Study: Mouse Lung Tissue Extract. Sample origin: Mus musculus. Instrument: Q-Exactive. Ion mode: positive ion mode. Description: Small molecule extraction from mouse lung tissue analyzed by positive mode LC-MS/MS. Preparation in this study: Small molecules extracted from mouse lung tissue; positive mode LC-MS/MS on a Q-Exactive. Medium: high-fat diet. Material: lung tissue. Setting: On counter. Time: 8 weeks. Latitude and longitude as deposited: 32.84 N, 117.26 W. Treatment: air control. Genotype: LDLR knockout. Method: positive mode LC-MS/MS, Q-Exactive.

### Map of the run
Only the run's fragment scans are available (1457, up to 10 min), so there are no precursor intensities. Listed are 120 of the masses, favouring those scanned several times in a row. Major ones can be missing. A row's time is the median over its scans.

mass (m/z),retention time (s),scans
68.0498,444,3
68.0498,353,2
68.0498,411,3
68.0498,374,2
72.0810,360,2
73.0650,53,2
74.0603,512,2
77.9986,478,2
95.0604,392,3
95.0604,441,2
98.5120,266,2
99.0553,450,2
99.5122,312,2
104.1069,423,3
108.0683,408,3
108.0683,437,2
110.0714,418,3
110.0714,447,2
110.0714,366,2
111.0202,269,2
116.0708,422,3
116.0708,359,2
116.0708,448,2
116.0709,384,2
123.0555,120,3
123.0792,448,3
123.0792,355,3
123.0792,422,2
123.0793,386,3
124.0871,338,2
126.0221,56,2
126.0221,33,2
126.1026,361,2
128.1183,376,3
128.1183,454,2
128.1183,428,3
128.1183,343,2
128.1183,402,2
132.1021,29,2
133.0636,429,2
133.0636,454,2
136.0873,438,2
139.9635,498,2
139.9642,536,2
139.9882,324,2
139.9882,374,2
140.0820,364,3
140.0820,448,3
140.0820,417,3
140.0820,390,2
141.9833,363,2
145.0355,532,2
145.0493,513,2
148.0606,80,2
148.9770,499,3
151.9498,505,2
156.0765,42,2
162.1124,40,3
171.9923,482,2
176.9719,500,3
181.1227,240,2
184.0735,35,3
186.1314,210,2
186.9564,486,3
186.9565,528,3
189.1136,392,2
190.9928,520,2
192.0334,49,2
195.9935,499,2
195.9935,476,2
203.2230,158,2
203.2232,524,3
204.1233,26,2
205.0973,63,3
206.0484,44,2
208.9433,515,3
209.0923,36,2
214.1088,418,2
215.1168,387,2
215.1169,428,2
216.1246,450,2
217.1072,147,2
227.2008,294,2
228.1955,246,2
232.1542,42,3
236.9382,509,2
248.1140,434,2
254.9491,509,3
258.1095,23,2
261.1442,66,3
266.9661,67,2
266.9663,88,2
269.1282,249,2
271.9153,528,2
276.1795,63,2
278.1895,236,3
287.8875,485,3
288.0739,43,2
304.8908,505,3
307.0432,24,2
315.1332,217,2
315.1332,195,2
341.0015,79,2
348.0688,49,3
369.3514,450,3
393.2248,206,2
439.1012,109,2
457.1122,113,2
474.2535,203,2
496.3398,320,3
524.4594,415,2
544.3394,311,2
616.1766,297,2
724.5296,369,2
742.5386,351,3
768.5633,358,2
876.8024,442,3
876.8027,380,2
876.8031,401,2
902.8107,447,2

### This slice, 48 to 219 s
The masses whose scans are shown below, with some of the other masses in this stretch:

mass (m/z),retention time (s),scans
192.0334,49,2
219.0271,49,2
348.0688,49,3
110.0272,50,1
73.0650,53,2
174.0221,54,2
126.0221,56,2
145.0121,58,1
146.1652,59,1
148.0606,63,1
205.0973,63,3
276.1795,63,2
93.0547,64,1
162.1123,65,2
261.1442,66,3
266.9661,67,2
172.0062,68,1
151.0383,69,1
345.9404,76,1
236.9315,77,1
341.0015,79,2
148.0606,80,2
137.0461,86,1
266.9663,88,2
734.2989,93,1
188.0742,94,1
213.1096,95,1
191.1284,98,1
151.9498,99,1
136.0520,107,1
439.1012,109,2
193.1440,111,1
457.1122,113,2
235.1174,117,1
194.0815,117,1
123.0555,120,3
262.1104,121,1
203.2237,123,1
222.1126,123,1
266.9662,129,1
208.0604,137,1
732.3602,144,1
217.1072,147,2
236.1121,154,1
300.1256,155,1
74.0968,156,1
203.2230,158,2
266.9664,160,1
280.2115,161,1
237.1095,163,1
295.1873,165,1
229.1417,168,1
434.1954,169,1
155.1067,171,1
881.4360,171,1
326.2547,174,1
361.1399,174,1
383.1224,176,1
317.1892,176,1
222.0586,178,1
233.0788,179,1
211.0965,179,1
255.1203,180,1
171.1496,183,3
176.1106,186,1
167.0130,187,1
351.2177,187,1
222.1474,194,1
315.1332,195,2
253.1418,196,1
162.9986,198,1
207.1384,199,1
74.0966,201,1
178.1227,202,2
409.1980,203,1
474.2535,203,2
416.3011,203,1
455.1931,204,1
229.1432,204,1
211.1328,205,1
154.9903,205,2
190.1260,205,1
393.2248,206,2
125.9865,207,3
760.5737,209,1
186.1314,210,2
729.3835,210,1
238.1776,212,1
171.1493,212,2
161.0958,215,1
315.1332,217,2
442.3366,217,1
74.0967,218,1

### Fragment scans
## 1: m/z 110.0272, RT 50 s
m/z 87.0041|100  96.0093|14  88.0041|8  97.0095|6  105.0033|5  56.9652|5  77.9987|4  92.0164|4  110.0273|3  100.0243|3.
Best ion formula, uncertain: C2H8NO2S+. Much of the strong signal is not assigned to this ion.

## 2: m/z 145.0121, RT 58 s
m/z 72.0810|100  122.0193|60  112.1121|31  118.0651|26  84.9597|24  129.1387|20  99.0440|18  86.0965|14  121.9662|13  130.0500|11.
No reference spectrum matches. Formula: undetermined.

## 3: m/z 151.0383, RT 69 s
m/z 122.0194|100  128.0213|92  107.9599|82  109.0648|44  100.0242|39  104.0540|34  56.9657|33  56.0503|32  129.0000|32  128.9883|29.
Best ion formula, uncertain: C8H7O3+. Much of the strong signal is not assigned to this ion.

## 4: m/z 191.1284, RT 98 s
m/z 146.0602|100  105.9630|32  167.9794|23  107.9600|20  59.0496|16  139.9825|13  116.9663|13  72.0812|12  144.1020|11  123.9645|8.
Best ion formula, uncertain: C9H19O4+. Much of the strong signal is not assigned to this ion.

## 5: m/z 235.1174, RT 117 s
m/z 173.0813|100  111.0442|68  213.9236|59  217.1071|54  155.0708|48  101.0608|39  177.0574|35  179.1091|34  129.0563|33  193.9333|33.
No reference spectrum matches. Formula: undetermined. Losses from the precursor: H2O to 217.1071. Fragments with one fitting formula: 101.0608 C5H9O2+.

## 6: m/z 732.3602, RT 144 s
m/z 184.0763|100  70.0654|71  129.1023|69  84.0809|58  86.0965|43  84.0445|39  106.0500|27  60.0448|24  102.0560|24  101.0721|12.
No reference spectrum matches. Formula: undetermined. Fragments with one fitting formula: 106.0500 C3H8NO3+, 102.0560 C4H8NO2+, 101.0721 C4H9N2O+, 86.0965 C5H12N+, 84.0809 C5H10N+, 84.0445 C4H6NO+, 70.0654 C4H8N+, 60.0448 C2H6NO+.

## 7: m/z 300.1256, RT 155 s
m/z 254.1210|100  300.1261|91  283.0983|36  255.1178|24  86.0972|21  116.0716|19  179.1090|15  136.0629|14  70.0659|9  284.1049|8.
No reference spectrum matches. Formula: undetermined. Losses from the precursor: NH3 to 283.0983, CH2O2 to 254.1210. Fragments with one fitting formula: 116.0716 C5H10NO2+, 86.0972 C5H12N+, 70.0659 C4H8N+.

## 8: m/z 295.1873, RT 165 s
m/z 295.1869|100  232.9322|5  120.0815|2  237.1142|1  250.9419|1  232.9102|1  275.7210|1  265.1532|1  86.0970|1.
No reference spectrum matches. Formula: undetermined. Fragments with one fitting formula: 86.0970 C5H12N+.

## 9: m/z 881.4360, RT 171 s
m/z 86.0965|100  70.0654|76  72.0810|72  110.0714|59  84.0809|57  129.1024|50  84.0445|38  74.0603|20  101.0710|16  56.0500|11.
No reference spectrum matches. Formula: undetermined. Fragments with one fitting formula: 101.0710 C4H9N2O+, 86.0965 C5H12N+, 84.0809 C5H10N+, 84.0445 C4H6NO+, 74.0603 C3H8NO+, 72.0810 C4H10N+, 70.0654 C4H8N+, 56.0500 C3H6N+.

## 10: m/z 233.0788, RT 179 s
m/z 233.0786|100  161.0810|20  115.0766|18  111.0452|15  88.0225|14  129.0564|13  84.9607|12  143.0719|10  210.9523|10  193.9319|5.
Ion formula C11H14NaO4+; adduct and structure open. This ion alone may not settle the call.

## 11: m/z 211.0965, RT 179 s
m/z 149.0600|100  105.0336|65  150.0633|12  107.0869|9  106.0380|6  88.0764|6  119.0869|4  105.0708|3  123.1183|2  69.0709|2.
Likely 2-(2-Hydroxyethoxy)ethyl benzoate, O=C(OCCOCCO)c1ccccc1 (C11H14O4, [M+H]+). Estimated probability 0.74.
Assigned peaks: 149.0600: C9H9O2+ (*CCOC(=O)c1ccccc1) | 105.0336: C7H5O+ benzoyl
Ranked candidates for C11H14O4 [M+H]+: 2-(2-Hydroxyethoxy)ethyl benzoate, O=C(OCCOCCO)c1ccccc1 (0.74) | other (0.26)

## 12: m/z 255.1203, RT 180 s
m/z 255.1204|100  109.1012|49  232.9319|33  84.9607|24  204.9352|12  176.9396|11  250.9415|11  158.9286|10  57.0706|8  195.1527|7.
Best ion formula, uncertain: C11H20NaO5+. This ion alone may not settle the call.

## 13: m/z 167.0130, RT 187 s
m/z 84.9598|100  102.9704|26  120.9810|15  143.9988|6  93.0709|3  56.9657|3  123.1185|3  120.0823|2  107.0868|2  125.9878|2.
Reads as inorganic or metal-containing ion. Estimated probability 0.80.

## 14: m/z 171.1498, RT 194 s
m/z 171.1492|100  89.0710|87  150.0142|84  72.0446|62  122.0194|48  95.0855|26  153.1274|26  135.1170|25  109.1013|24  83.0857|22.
[M+H]+ of C9H18N2O; best candidate, uncertain: 3-Cyclohexyl-1,1-dimethylurea, CN(C)C(=O)NC1CCCCC1.

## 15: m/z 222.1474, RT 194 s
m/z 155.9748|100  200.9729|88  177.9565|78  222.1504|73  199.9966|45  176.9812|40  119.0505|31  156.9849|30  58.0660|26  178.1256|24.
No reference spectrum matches. Formula: undetermined. Fragments with one fitting formula: 58.0660 C3H8N+.

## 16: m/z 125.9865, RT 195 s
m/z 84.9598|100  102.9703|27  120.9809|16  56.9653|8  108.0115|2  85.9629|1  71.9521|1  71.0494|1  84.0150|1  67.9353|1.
Likely calcium adduct ion: CaC3H4NO2+. Estimated probability 0.65.

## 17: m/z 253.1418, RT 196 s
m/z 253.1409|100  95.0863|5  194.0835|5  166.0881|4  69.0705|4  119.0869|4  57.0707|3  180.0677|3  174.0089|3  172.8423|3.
Best ion formula, uncertain: C12H22NaO4+. This spectrum alone may not be enough to confirm it.

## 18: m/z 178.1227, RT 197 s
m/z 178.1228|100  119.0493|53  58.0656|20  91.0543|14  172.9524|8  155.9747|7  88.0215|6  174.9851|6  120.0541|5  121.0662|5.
Ion C11H16NO+, likely [M+H]+ of C11H15NO; structure open. A better scan would help confirm this. Estimated probability 0.75.
Assigned peaks: 178.1228: C11H16NO+ (precursor) | 119.0493: C8H7O+ (loss of C3H9N) | 91.0543: C7H7+ (loss of C4H9NO) | 58.0656: C3H8N+

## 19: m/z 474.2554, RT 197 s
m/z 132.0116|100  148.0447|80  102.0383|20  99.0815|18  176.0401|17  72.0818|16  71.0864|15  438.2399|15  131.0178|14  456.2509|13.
Best ion formula, uncertain: C23H40NO7S+. A better scan would help confirm this. Estimated probability 0.76.
Assigned peaks: 132.0116: C4H6NO2S+ | 102.0383: C4H8NS+ | 99.0815: C6H11O+ | 72.0818: C4H10N+ | 71.0864: C5H11+

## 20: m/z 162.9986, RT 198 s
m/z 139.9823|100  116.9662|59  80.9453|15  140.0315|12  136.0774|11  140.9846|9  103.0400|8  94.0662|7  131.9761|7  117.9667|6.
Reads as inorganic or metal-containing ion. Estimated probability 0.80.

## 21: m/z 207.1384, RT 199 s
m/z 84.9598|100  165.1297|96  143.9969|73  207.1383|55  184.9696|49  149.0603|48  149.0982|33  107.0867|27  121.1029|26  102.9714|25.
Ion C13H19O2+, likely [M+H]+ of C13H18O2; structure open. Much of the strong signal is not assigned to this ion.

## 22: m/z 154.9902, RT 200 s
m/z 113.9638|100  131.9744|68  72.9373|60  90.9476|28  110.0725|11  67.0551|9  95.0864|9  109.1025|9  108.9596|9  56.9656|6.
Reads as inorganic or metal-containing ion. Estimated probability 0.80.

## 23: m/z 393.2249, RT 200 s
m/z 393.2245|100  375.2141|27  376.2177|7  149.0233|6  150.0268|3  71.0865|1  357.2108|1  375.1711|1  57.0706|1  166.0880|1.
[M+Na]+ of C20H34O6; best candidate, uncertain: 6-keto-PGF1a, CCCCCC(O)C=CC1C(O)CC(O)C1CC(=O)CCCCC(=O)O. Estimated probability 0.63. Class: Fatty Acyls.
Assigned peaks: 393.2245: C20H34NaO6+ (precursor) | 375.2141: C20H32NaO5+ (loss of H2O) | 149.0233: C8H5O3+ | 71.0865: C5H11+
Ranked candidates for C20H34O6 [M+Na]+: 6-keto-PGF1a, CCCCCC(O)C=CC1C(O)CC(O)C1CC(=O)CCCCC(=O)O (0.63) | TXB2, CCCCCC(O)C=CC1OC(O)CC(O)C1CC=CCCCC(=O)O (0.12) | 19R-Hydroxy-PGE1, CC(O)CCCC(O)C=CC1C(O)CC(=O)C1CCCCCCC(=O)O (0.06) | other (0.19)

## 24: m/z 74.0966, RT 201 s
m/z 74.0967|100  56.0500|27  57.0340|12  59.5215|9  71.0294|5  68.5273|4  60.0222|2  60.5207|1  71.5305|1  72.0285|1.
Best ion formula, uncertain: C4H12N+. A better scan would help confirm this.

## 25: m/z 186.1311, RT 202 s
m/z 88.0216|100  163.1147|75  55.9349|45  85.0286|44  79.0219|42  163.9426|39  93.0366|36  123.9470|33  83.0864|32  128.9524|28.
Best ion formula, uncertain: C10H20NS+. May be an in-source fragment. Much of the strong signal is not assigned to this ion.

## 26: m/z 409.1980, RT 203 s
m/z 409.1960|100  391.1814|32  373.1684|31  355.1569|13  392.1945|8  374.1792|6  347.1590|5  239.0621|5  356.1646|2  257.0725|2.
Appears at about the same time as scan 23, and together they fit one molecule, C20H34O6, as [M+Na]+ there and [M+K]+ here. From this scan alone: Ion formula C23H30NaO5+; adduct and structure open. A better scan would help confirm this.

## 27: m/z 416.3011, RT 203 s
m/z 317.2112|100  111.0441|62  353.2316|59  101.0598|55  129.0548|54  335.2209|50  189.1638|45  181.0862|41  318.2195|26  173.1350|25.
Best ion formula, uncertain: C22H42NO6+. Estimated probability 0.82.
Assigned peaks: 353.2316: C20H33O5+ | 335.2209: C20H31O4+ | 318.2195: C20H30O3+• | 317.2112: C20H29O3+ | 189.1638: C14H21+ | 181.0862: C10H13O3+ | 129.0548: C6H9O3+ | 111.0441: C6H7O2+ | 101.0598: C5H9O2+

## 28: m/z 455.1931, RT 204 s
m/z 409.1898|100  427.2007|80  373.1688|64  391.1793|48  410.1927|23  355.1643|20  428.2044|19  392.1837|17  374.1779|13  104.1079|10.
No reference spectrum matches. Ranked ion formulas (unconfirmed): C23H27N4O6+ 0.42. Losses from the precursor: CO to 427.2007, CH2O2 to 409.1898, CH2O2 + H2O to 391.1793. Fragments with one fitting formula: 104.1079 C5H14NO+.

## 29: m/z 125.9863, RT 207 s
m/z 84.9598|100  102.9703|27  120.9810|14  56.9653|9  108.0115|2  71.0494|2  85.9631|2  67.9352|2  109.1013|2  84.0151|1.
Likely calcium adduct ion: CaC3H4NO2+. Estimated probability 0.65.

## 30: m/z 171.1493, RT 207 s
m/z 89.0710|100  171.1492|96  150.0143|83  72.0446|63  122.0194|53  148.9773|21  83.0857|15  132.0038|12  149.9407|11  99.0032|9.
Ion formula C9H19N2O+; adduct and structure open. A better scan would help confirm this.

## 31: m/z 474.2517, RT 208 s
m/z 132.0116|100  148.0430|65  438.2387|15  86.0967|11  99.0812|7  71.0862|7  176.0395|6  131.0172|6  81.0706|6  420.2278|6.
Ion C23H40NO7S+, likely [M+H]+ of C23H39NO7S; structure open. A better scan would help confirm this. Estimated probability 0.78.
Assigned peaks: 148.0430: C5H10NO2S+ | 132.0116: C4H6NO2S+ | 131.0172: C5H7O2S+ | 99.0812: C6H11O+ | 86.0967: C5H12N+ | 81.0706: C6H9+ | 71.0862: C5H11+

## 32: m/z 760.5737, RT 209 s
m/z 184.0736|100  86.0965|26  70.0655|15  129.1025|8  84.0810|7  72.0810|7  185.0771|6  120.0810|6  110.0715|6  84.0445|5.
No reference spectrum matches. Formula: undetermined. Fragments with one fitting formula: 120.0810 C8H10N+, 86.0965 C5H12N+, 84.0810 C5H10N+, 84.0445 C4H6NO+, 72.0810 C4H10N+, 70.0655 C4H8N+.

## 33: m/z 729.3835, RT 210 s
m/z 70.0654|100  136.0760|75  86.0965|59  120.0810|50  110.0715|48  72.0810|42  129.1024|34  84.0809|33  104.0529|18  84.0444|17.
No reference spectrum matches. Formula: undetermined. Fragments with one fitting formula: 120.0810 C8H10N+, 86.0965 C5H12N+, 84.0809 C5H10N+, 84.0444 C4H6NO+, 72.0810 C4H10N+, 70.0654 C4H8N+.

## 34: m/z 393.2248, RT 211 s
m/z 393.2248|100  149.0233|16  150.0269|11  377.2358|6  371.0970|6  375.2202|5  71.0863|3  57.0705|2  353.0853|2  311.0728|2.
Best ion formula, uncertain: C22H33O6+. A better scan would help confirm this.

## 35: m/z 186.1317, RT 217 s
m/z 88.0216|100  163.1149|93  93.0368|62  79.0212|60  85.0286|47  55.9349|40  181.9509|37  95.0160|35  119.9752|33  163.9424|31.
Best ion formula, uncertain: C10H20NS+. Much of the strong signal is not assigned to this ion.

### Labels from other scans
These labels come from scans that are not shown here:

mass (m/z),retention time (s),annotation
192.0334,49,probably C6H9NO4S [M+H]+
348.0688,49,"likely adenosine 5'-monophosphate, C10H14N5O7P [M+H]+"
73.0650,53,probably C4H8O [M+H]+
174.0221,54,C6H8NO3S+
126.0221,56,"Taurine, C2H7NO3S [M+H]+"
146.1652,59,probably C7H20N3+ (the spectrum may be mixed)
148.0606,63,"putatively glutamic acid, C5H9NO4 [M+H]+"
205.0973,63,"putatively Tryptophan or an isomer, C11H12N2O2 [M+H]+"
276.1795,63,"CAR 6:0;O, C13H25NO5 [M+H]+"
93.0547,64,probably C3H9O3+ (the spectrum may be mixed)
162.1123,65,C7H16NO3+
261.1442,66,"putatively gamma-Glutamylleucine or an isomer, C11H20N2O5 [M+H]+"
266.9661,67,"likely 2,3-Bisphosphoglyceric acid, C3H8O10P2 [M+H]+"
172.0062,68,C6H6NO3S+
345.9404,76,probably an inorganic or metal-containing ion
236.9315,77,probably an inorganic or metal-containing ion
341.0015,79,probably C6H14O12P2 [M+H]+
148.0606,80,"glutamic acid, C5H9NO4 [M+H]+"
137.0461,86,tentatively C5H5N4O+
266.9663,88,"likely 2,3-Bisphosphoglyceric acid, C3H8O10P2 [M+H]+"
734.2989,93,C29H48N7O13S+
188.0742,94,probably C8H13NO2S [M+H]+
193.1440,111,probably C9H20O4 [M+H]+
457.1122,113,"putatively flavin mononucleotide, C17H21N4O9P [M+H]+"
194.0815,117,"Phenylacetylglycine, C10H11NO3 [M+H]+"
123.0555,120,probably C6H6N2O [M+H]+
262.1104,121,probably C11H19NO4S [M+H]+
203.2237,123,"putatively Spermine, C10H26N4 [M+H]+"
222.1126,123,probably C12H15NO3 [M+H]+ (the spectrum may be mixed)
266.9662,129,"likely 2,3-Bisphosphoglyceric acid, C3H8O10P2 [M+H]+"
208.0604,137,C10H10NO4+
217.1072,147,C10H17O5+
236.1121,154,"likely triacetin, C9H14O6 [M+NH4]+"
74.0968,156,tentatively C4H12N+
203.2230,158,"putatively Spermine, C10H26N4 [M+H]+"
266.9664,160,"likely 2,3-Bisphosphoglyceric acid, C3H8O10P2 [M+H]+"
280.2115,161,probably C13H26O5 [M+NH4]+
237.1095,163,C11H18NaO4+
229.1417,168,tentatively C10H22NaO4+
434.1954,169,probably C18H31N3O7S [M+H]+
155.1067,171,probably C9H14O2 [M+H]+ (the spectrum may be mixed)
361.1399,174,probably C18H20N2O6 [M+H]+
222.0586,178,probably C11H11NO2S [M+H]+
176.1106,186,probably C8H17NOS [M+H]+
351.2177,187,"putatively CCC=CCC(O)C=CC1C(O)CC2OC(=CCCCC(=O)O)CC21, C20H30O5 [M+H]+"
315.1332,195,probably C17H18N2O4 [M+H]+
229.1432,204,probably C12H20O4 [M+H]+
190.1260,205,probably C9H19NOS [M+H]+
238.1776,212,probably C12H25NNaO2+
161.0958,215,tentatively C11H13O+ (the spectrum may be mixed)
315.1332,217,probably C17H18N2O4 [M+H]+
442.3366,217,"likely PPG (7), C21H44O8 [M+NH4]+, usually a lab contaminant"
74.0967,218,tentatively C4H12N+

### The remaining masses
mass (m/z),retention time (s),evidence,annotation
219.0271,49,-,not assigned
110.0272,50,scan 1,tentatively C2H8NO2S+ (the spectrum may be mixed)
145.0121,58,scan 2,not assigned
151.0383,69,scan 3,tentatively C8H7O3+ (the spectrum may be mixed)
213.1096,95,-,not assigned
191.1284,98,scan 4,tentatively C9H19O4+ (the spectrum may be mixed)
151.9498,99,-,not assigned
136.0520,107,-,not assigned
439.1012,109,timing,probably [M+H-H2O]+ of the molecule that gives 457.1122 (putatively flavin mononucleotide)
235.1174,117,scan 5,not assigned
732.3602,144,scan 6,not assigned
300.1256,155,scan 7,not assigned
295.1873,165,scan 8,not assigned
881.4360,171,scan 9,not assigned
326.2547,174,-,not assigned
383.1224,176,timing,probably [M+Na]+ of the molecule that gives 361.1399 (C18H20N2O6)
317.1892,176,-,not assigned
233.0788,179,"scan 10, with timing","probably [M+Na]+ of the molecule that gives 211.0965 (likely 2-(2-Hydroxyethoxy)ethyl benzoate), usually a lab contaminant"
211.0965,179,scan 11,"likely 2-(2-Hydroxyethoxy)ethyl benzoate, C11H14O4 [M+H]+, usually a lab contaminant"
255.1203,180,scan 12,tentatively C11H20NaO5+
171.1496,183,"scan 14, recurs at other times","tentatively 3-Cyclohexyl-1,1-dimethylurea, C9H18N2O [M+H]+ (perhaps background, or a peak's tail)"
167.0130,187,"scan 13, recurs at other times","probably an inorganic or metal-containing ion (perhaps background, or a peak's tail)"
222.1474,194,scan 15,not assigned
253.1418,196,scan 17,tentatively C12H22NaO4+
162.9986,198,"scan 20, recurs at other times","probably an inorganic or metal-containing ion (perhaps background, or a peak's tail)"
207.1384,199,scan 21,probably C13H18O2 [M+H]+ (the spectrum may be mixed)
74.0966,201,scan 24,tentatively C4H12N+
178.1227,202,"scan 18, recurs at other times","probably C11H15NO [M+H]+ (perhaps background, or a peak's tail)"
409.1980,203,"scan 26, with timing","probably C23H30NaO5+, though it may just be [M+K]+ of the molecule that gives 393.2248 (tentatively 6-keto-PGF1a)"
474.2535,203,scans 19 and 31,probably C23H39NO7S [M+H]+
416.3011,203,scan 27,tentatively C22H42NO6+
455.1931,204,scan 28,not assigned
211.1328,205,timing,probably [M+H-H2O]+ of the molecule that gives 229.1432 (C12H20O4)
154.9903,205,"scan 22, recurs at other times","probably an inorganic or metal-containing ion (perhaps background, or a peak's tail)"
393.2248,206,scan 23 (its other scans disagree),"tentatively 6-keto-PGF1a, C20H34O6 [M+Na]+"
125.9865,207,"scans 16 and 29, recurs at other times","probably a calcium adduct ion (perhaps background, or a peak's tail)"
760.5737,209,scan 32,not assigned
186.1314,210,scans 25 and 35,tentatively C10H20NS+ (the spectrum may be mixed)
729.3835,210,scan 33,not assigned
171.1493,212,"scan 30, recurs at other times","probably C9H19N2O+ (perhaps background, or a peak's tail)"

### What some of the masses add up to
- At 113 s, 2 masses probably come from one molecule, putatively flavin mononucleotide (C17H21N4O9P): 457.1122 [M+H]+ and 439.1012 [M+H-H2O]+.
- At 174 s, 2 masses probably come from one molecule, C18H20N2O6: 361.1399 [M+H]+ and 383.1224 [M+Na]+.
- At 179 s, 2 masses probably come from one molecule, likely 2-(2-Hydroxyethoxy)ethyl benzoate (C11H14O4), usually a lab contaminant: 211.0965 [M+H]+ and 233.0788 [M+Na]+.
- At 204 s, 2 masses probably come from one molecule, C12H20O4: 229.1432 [M+H]+ and 211.1328 [M+H-H2O]+.